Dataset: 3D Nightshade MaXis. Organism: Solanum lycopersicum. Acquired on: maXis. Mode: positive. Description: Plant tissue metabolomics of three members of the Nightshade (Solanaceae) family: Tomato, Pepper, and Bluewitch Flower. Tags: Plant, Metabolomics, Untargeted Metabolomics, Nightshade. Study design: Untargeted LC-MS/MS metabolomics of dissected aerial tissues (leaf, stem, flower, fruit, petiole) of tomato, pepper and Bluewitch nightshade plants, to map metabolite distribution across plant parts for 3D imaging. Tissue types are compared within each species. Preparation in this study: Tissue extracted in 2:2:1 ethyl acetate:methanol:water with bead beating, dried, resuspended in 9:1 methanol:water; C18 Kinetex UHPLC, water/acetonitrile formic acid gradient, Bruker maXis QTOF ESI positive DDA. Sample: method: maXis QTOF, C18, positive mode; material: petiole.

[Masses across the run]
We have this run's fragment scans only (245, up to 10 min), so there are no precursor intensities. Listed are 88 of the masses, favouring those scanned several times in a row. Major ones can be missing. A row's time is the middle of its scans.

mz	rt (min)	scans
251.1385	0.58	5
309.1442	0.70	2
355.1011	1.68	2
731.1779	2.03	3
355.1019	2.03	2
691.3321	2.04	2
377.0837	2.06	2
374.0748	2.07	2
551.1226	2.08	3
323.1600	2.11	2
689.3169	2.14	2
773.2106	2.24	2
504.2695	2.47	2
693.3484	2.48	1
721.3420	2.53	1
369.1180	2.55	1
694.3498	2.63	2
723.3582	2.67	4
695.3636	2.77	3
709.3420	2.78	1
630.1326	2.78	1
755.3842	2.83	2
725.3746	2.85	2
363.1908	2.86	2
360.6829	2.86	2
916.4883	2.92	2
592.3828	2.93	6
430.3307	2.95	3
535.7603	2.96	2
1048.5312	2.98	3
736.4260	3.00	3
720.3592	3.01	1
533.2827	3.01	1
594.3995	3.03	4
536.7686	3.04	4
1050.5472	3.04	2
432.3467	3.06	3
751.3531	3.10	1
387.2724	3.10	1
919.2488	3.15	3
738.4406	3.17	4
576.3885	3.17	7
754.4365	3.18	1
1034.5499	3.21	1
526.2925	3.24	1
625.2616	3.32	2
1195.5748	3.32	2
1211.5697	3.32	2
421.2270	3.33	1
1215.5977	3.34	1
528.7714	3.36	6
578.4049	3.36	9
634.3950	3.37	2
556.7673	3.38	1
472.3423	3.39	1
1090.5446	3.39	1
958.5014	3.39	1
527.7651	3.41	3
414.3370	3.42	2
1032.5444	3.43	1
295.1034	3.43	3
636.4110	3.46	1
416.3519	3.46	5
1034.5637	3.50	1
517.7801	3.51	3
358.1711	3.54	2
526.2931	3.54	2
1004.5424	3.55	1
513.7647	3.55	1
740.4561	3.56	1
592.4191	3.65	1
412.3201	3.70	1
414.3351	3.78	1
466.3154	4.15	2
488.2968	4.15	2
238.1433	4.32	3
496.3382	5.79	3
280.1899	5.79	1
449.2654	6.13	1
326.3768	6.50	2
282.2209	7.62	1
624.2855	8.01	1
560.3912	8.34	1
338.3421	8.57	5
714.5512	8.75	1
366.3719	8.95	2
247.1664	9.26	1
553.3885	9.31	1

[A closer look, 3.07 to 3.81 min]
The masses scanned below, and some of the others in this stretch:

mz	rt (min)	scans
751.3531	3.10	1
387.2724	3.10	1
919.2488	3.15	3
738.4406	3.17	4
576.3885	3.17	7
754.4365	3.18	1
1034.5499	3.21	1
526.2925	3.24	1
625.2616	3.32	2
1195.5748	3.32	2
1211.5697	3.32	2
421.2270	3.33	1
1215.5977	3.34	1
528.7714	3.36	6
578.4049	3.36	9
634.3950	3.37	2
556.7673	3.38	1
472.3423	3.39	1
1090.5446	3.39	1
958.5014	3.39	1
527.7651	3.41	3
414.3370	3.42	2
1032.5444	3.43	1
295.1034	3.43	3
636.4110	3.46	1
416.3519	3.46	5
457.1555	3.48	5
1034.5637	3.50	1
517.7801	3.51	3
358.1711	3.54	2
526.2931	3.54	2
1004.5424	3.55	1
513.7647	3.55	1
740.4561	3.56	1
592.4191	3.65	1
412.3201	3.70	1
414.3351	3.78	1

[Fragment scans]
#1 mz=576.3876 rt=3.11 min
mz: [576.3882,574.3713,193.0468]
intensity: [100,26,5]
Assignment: Ion formula C33H54NO7+; adduct and structure open. This scan alone may not settle the call.

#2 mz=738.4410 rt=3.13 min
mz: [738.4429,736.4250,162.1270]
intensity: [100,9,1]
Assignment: Tentative composition C39H64NO12+. This scan alone may not settle the call.

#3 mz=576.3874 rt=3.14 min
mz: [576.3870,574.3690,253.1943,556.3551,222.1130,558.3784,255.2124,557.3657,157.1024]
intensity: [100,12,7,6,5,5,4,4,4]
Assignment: Tentative composition C33H54NO7+.
Annotated peaks:
  157.1024 = C12H13+
  222.1130 = C12H16NO3+
  253.1943 = C19H25+
  255.2124 = C19H27+
  558.3784 = C33H52NO6+ loss of H2O
  576.3870 = C33H54NO7+ (precursor)
Structure candidates for C33H53NO7 [M+H]+, most likely first:
  3beta-{O-glucopyranosyloxy}-22alphaN-spirosol-5-ene, CC1CCC2(NC1)OC1CC3C4CC=C5CC(OC6OC(CO)C(O)C(O)C6O)CCC5(C)C4CCC3(C)C1C2C 0.24
  CC1CCC2(OC1)OC1CC3C4CC=C5CC(OC6OC(CO)C(O)C(O)C6N)CCC5(C)C4CCC3(C)C1C2C 0.09
  something else 0.67

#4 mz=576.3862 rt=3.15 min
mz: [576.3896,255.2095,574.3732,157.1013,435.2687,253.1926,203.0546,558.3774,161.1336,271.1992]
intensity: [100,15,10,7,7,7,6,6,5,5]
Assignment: Tentative composition C33H54NO7+. This scan alone may not settle the call.
Annotated peaks:
  157.1013 = C12H13+
  161.1336 = C12H17+
  203.0546 = C8H11O6+
  255.2095 = C19H27+
  558.3774 = C33H52NO6+ loss of H2O
  576.3896 = C33H54NO7+ (precursor)

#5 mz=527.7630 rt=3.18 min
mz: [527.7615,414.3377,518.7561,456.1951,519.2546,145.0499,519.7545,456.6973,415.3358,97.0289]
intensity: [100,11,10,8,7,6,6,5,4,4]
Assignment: No annotation.

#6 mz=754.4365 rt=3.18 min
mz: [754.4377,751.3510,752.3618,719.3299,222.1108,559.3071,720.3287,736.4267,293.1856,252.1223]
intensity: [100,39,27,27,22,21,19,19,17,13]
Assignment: Losses from the precursor: H2O to 736.4267.

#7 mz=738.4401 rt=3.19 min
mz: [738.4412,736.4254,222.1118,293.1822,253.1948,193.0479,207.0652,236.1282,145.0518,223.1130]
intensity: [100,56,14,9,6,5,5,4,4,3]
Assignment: Tentative composition C39H64NO12+. This scan alone may not settle the call.

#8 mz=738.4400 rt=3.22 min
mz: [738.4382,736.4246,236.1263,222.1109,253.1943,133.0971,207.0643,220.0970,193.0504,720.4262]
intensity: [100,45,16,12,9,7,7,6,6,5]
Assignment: Likely formula C39H63NO12 ([M+H]+, ion C39H64NO12+). Likely class: Steroids and steroid derivatives. This scan alone may not settle the call.
Annotated peaks:
  193.0504 = C10H9O4+
  207.0643 = C11H11O4+
  220.0970 = C12H14NO3+
  222.1109 = C12H16NO3+
  253.1943 = C19H25+
  720.4262 = C39H62NO11+ loss of H2O
  738.4382 = C39H64NO12+ (precursor)

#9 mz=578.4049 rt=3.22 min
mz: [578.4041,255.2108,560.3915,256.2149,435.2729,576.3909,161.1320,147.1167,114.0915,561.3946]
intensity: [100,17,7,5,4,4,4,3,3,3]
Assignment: Tentatively CC1CCC2(NC1)OC1CC3C4CCC5CC(OC6OC(CO)C(O)C(O)C6O)CCC5(C)C4CCC3(C)C1C2C or a related isomer (C33H55NO7, [M+H]+).
Annotated peaks:
  114.0915 = C6H12NO+
  147.1167 = C11H15+
  161.1320 = C12H17+
  255.2108 = C19H27+
  435.2729 = C25H39O6+ loss of C8H17NO
  560.3915 = C33H54NO6+ loss of H2O
  578.4041 = C33H56NO7+ (precursor)

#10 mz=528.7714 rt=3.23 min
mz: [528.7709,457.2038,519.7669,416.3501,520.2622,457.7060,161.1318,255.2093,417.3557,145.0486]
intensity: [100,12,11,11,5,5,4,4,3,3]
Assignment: Unknown.

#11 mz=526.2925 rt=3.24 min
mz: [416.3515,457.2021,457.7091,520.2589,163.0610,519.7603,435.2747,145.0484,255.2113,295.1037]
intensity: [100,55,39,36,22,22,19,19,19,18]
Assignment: Not annotated.

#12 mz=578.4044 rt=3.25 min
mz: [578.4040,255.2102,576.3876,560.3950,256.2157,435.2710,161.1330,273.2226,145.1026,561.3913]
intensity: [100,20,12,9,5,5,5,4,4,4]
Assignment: Tentatively CC1CCC2(NC1)OC1CC3C4CCC5CC(OC6OC(CO)C(O)C(O)C6O)CCC5(C)C4CCC3(C)C1C2C or a related isomer (C33H55NO7, [M+H]+).
Annotated peaks:
  145.1026 = C11H13+
  161.1330 = C12H17+
  255.2102 = C19H27+
  273.2226 = C19H29O+
  435.2710 = C25H39O6+ loss of C8H17NO
  560.3950 = C33H54NO6+ loss of H2O
  578.4040 = C33H56NO7+ (precursor)

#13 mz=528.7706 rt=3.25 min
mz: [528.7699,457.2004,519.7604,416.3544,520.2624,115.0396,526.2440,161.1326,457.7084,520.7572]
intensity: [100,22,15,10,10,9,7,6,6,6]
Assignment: Small ions: 161.1326 C12H17+, 115.0396 C5H7O3+.

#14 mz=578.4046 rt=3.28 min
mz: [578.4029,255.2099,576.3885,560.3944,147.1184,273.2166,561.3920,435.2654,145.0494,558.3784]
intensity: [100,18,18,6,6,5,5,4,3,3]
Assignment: Likely formula C33H55NO7 ([M+H]+, ion C33H56NO7+). Likely class: Steroids and steroid derivatives.
Annotated peaks:
  145.0494 = C6H9O4+
  255.2099 = C19H27+
  560.3944 = C33H54NO6+ loss of H2O
  578.4029 = C33H56NO7+ (precursor)
Structure candidates for C33H55NO7 [M+H]+, most likely first:
  CC1CCC2(NC1)OC1CC3C4CCC5CC(OC6OC(CO)C(O)C(O)C6O)CCC5(C)C4CCC3(C)C1C2C 0.47
  Capsicastrine, CC1CCC(C(C)C2C(O)CC3C4CC=C5CC(OC6OC(CO)C(O)C(O)C6O)CCC5(C)C4CCC32C)NC1 0.19
  something else 0.34

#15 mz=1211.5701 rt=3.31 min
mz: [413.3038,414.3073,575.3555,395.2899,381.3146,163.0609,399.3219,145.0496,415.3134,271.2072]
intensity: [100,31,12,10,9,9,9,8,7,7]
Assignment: Ion formula C56H91O28+; adduct and structure open. Likely class: Steroids and steroid derivatives.
Annotated peaks:
  145.0496 = C6H9O4+
  163.0609 = C6H11O5+
  271.2072 = C19H27O+
  381.3146 = C27H41O+
  413.3038 = C27H41O3+

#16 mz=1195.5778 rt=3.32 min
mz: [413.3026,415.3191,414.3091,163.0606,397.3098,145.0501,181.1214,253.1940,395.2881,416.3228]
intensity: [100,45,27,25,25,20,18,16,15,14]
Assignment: Tentatively CC(CCC1(O)OC2CC3C4CC=C5CC(OC6OC(CO)C(OC7OC(CO)C(O)C(OC8OCC(O)C(O)C8O)C7OC7OC(CO)C(O)C(O)C7O)C(O)C6O)CCC5(C)C4CCC3(C)C2C1C)COC1OC(CO)C(O)C(O)C1O or a related isomer (C56H92O28, [M+H-H2O]+). Likely class: Steroids and steroid derivatives.
Annotated peaks:
  145.0501 = C6H9O4+
  163.0606 = C6H11O5+
  181.1214 = C11H17O2+
  253.1940 = C19H25+
  397.3098 = C27H41O2+
  413.3026 = C27H41O3+
  415.3191 = C27H43O3+

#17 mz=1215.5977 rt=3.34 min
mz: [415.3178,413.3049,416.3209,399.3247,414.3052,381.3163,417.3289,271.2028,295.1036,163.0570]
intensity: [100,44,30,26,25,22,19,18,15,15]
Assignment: Tentative composition C56H95O28+.
Annotated peaks:
  295.1036 = C11H19O9+
  381.3163 = C27H41O+
  399.3247 = C27H43O2+
  413.3049 = C27H41O3+
  415.3178 = C27H43O3+
Structure candidates for C56H94O28 [M+H]+, most likely first:
  Uttroside B, CC(CCC1(O)OC2CC3C4CCC5CC(OC6OC(CO)C(OC7OC(CO)C(O)C(OC8OCC(O)C(O)C8O)C7OC7OC(CO)C(O)C(O)C7O)C(O)C6O)CCC5(C)C4CCC3(C)C2C1C)COC1OC(CO)C(O)C(O)C1O 0.40
  CC(CCC1(O)OC2CC3C4CCC5CC(OC6OC(CO)C(OC7OC(CO)C(OC8OCC(O)C(O)C8O)C(O)C7O)C(OC7OC(CO)C(O)C(O)C7O)C6O)CCC5(C)C4CCC3(C)C2C1C)COC1OC(CO)C(O)C(O)C1O 0.07
  CC(CCC1(O)OC2CC3C4CCC5CC(OC6OC(CO)C(OC7OC(COC8OCC(O)C(O)C8O)C(OC8OC(CO)C(O)C(O)C8O)C(O)C7O)C(O)C6O)CCC5(C)C4CCC3(C)C2C1C)COC1OC(CO)C(O)C(O)C1O 0.04
  something else 0.49

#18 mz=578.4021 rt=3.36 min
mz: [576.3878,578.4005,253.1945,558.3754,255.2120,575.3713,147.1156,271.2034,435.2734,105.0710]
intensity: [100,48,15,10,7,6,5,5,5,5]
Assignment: Tentative composition C33H56NO7+.

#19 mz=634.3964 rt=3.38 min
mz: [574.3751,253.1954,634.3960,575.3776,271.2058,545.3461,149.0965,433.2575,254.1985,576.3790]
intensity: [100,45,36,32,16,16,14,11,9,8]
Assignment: Likely formula C35H55NO9 ([M+H]+, ion C35H56NO9+). Likely class: Steroids and steroid derivatives.
Annotated peaks:
  149.0965 = C10H13O+
  253.1954 = C19H25+
  271.2058 = C19H27O+
  433.2575 = C25H37O6+
  545.3461 = C32H49O7+ loss of C3H7NO2
  574.3751 = C33H52NO7+ loss of C2H4O2
  634.3960 = C35H56NO9+ (precursor)
Structure candidates for C35H55NO9 [M+H]+, most likely first:
  CC(=O)OC1CC(C)CNC12OC1CC3C4CC=C5CC(OC6OC(CO)C(O)C(O)C6O)CCC5(C)C4CCC3(C)C1C2C (in silico) 0.19
  something else 0.81

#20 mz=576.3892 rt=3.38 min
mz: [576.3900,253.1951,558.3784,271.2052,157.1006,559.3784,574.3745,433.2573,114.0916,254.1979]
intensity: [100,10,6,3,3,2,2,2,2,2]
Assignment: Ion formula C33H54NO7+; adduct and structure open. Likely class: Steroids and steroid derivatives.
Annotated peaks:
  114.0916 = C6H12NO+
  157.1006 = C12H13+
  253.1951 = C19H25+
  271.2052 = C19H27O+
  433.2573 = C25H37O6+ loss of C8H17NO
  558.3784 = C33H52NO6+ loss of H2O
  576.3900 = C33H54NO7+ (precursor)

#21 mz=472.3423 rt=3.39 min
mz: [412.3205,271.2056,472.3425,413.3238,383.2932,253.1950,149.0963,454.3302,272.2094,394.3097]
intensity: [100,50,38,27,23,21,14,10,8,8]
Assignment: Ion formula C29H46NO4+; adduct and structure open. Likely class: Steroids and steroid derivatives.
Annotated peaks:
  149.0963 = C10H13O+
  253.1950 = C19H25+
  271.2056 = C19H27O+
  383.2932 = C26H39O2+ loss of C3H7NO2
  394.3097 = C27H40NO+ loss of C2H6O3
  412.3205 = C27H42NO2+ loss of C2H4O2
  454.3302 = C29H44NO3+ loss of H2O
  472.3425 = C29H46NO4+ (precursor)

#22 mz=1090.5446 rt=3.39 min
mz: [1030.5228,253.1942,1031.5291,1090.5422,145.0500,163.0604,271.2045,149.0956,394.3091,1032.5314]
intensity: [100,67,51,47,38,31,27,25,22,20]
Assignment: Likely formula C52H83NO23 ([M+H]+, ion C52H84NO23+). Likely class: Steroids and steroid derivatives.
Annotated peaks:
  145.0500 = C6H9O4+
  149.0956 = C10H13O+
  163.0604 = C6H11O5+
  253.1942 = C19H25+
  271.2045 = C19H27O+
  394.3091 = C27H40NO+
  1030.5228 = C50H80NO21+ loss of C2H4O2
  1090.5422 = C52H84NO23+ (precursor)
Structure candidates for C52H83NO23 [M+H]+, most likely first:
  CC(=O)OC1CC(C)CNC12OC1CC3C4CC=C5CC(OC6OC(CO)C(OC7OC(CO)C(O)C(OC8OCC(O)C(O)C8O)C7OC7OC(CO)C(O)C(O)C7O)C(O)C6O)CCC5(C)C4CCC3(C)C1C2C (in silico) 0.21
  something else 0.79

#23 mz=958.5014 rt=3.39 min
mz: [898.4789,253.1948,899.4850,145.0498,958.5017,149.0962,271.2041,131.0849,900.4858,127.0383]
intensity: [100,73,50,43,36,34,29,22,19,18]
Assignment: Tentative composition C47H76NO19+.
Annotated peaks:
  127.0383 = C6H7O3+
  131.0849 = C10H11+
  145.0498 = C6H9O4+
  149.0962 = C10H13O+
  253.1948 = C19H25+
  271.2041 = C19H27O+
  898.4789 = C45H72NO17+ loss of C2H4O2
  958.5017 = C47H76NO19+ (precursor)

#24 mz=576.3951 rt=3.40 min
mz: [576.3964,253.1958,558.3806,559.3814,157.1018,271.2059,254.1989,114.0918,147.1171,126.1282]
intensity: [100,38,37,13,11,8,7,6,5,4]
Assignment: Small ions: 157.1018 C12H13+, 147.1171 C11H15+, 126.1282 C8H16N+.

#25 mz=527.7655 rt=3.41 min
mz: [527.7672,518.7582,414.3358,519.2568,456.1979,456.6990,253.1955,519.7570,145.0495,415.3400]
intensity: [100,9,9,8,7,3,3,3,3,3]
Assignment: No annotation.

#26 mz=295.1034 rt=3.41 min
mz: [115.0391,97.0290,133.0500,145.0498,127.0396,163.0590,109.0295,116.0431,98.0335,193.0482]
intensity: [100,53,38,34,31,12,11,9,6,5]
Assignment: Likely formula C11H18O9 ([M+H]+, ion C11H19O9+).
Annotated peaks:
  97.0290 = C5H5O2+ loss of C6H14O7
  109.0295 = C6H5O2+
  115.0391 = C5H7O3+ loss of C6H12O6
  127.0396 = C6H7O3+ loss of C5H12O6
  133.0500 = C5H9O4+ loss of C6H10O5
  145.0498 = C6H9O4+ loss of C5H10O5
  163.0590 = C6H11O5+ loss of C5H8O4
  193.0482 = C10H9O4+
Structure candidates for C11H20O10 [M+H-H2O]+, most likely first:
  Vicianose, OC1COC(OCC2OC(O)C(O)C(O)C2O)C(O)C1O 0.12
  something else 0.88

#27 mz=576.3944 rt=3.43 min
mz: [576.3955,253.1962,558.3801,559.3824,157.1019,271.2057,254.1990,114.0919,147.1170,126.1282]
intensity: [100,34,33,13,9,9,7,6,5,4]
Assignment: Small ions: 157.1019 C12H13+, 147.1170 C11H15+, 126.1282 C8H16N+.

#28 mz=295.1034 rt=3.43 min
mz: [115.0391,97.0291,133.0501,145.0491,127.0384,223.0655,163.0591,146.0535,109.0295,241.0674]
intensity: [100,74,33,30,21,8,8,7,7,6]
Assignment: Likely formula C11H18O9 ([M+H]+, ion C11H19O9+).
Annotated peaks:
  97.0291 = C5H5O2+ loss of C6H14O7
  109.0295 = C6H5O2+
  115.0391 = C5H7O3+ loss of C6H12O6
  127.0384 = C6H7O3+ loss of C5H12O6
  133.0501 = C5H9O4+ loss of C6H10O5
  145.0491 = C6H9O4+ loss of C5H10O5
  163.0591 = C6H11O5+ loss of C5H8O4
Structure candidates for C11H20O10 [M+H-H2O]+, most likely first:
  Vicianose, OC1COC(OCC2OC(O)C(O)C(O)C2O)C(O)C1O 0.12
  something else 0.88

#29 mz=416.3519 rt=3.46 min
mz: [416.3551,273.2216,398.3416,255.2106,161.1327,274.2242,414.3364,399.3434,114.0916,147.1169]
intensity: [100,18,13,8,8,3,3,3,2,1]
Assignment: Formula C27H45NO2, ion [M+H]+. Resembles Tomatidine (CC1CCC2(NC1)OC1CC3C4CCC5CC(O)CCC5(C)C4CCC3(C)C1C2C) but not peak for peak; possibly an isomer. (Steroids and steroid derivatives).
Annotated peaks:
  114.0916 = C6H12NO+
  147.1169 = C11H15+
  161.1327 = C12H17+
  255.2106 = C19H27+ loss of C8H19NO2
  273.2216 = C19H29O+ loss of C8H17NO
  398.3416 = C27H44NO+ loss of H2O
  416.3551 = C27H46NO2+ (precursor)

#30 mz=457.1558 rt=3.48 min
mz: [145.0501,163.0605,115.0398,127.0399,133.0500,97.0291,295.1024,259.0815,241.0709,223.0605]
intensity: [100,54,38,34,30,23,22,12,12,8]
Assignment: Ion formula C17H29O14+; adduct and structure open. Likely class: Organooxygen compounds.
Annotated peaks:
  97.0291 = C5H5O2+
  115.0398 = C5H7O3+
  127.0399 = C6H7O3+
  133.0500 = C5H9O4+
  145.0501 = C6H9O4+
  163.0605 = C6H11O5+
  223.0605 = C11H11O5+
  241.0709 = C11H13O6+
  259.0815 = C11H15O7+ loss of C6H14O7
  295.1024 = C11H19O9+ loss of C6H10O5

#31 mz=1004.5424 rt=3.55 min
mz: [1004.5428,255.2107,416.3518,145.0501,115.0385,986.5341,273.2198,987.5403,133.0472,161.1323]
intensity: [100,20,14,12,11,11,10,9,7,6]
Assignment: Likely formula C49H81NO20 ([M+H]+, ion C49H82NO20+). Likely class: Steroids and steroid derivatives.
Annotated peaks:
  115.0385 = C5H7O3+
  145.0501 = C6H9O4+
  161.1323 = C12H17+
  255.2107 = C19H27+
  273.2198 = C19H29O+
  416.3518 = C27H46NO2+
  986.5341 = C49H80NO19+ loss of H2O
  1004.5428 = C49H82NO20+ (precursor)

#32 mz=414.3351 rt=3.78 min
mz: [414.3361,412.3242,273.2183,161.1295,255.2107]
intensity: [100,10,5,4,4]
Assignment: Ion formula C27H44NO2+; adduct and structure open.

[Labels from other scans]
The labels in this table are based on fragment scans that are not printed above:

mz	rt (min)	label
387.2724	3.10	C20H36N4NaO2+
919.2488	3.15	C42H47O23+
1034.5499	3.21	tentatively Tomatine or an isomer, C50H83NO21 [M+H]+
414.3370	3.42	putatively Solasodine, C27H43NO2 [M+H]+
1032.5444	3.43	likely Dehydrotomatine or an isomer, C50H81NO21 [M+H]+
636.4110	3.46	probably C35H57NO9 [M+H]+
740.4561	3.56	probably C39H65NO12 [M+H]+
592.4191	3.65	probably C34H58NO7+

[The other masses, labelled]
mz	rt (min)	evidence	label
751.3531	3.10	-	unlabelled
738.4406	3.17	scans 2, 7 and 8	probably C39H63NO12 [M+H]+
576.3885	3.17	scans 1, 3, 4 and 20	probably C33H54NO7+
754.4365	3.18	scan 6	unlabelled
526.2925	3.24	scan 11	unlabelled
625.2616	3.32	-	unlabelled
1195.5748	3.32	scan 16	tentatively CC(CCC1(O)OC2CC3C4CC=C5CC(OC6OC(CO)C(OC7OC(CO)C(O)C(OC8OCC(O)C(O)C8O)C7OC7OC(CO)C(O)C(O)C7O)C(O)C6O)CCC5(C)C4CCC3(C)C2C1C)COC1OC(CO)C(O)C(O)C1O or an isomer, C56H92O28 [M+H-H2O]+
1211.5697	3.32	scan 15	C56H91O28+
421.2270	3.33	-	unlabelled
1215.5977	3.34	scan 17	tentatively C56H95O28+
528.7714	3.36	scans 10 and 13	unlabelled
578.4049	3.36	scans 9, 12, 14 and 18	tentatively CC1CCC2(NC1)OC1CC3C4CCC5CC(OC6OC(CO)C(O)C(O)C6O)CCC5(C)C4CCC3(C)C1C2C or an isomer, C33H55NO7 [M+H]+
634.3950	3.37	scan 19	probably C35H55NO9 [M+H]+
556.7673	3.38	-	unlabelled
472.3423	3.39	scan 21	C29H46NO4+
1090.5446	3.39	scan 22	probably C52H83NO23 [M+H]+
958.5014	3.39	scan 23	tentatively C47H76NO19+
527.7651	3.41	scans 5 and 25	unlabelled
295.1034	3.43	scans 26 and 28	probably C11H18O9 [M+H]+
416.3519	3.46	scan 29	tentatively Tomatidine or an isomer, C27H45NO2 [M+H]+
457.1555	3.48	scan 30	C17H29O14+
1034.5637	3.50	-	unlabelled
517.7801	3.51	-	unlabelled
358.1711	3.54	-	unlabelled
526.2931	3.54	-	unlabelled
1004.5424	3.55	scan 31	probably C49H81NO20 [M+H]+
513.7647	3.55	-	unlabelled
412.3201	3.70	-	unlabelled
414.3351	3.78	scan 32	probably C27H44NO2+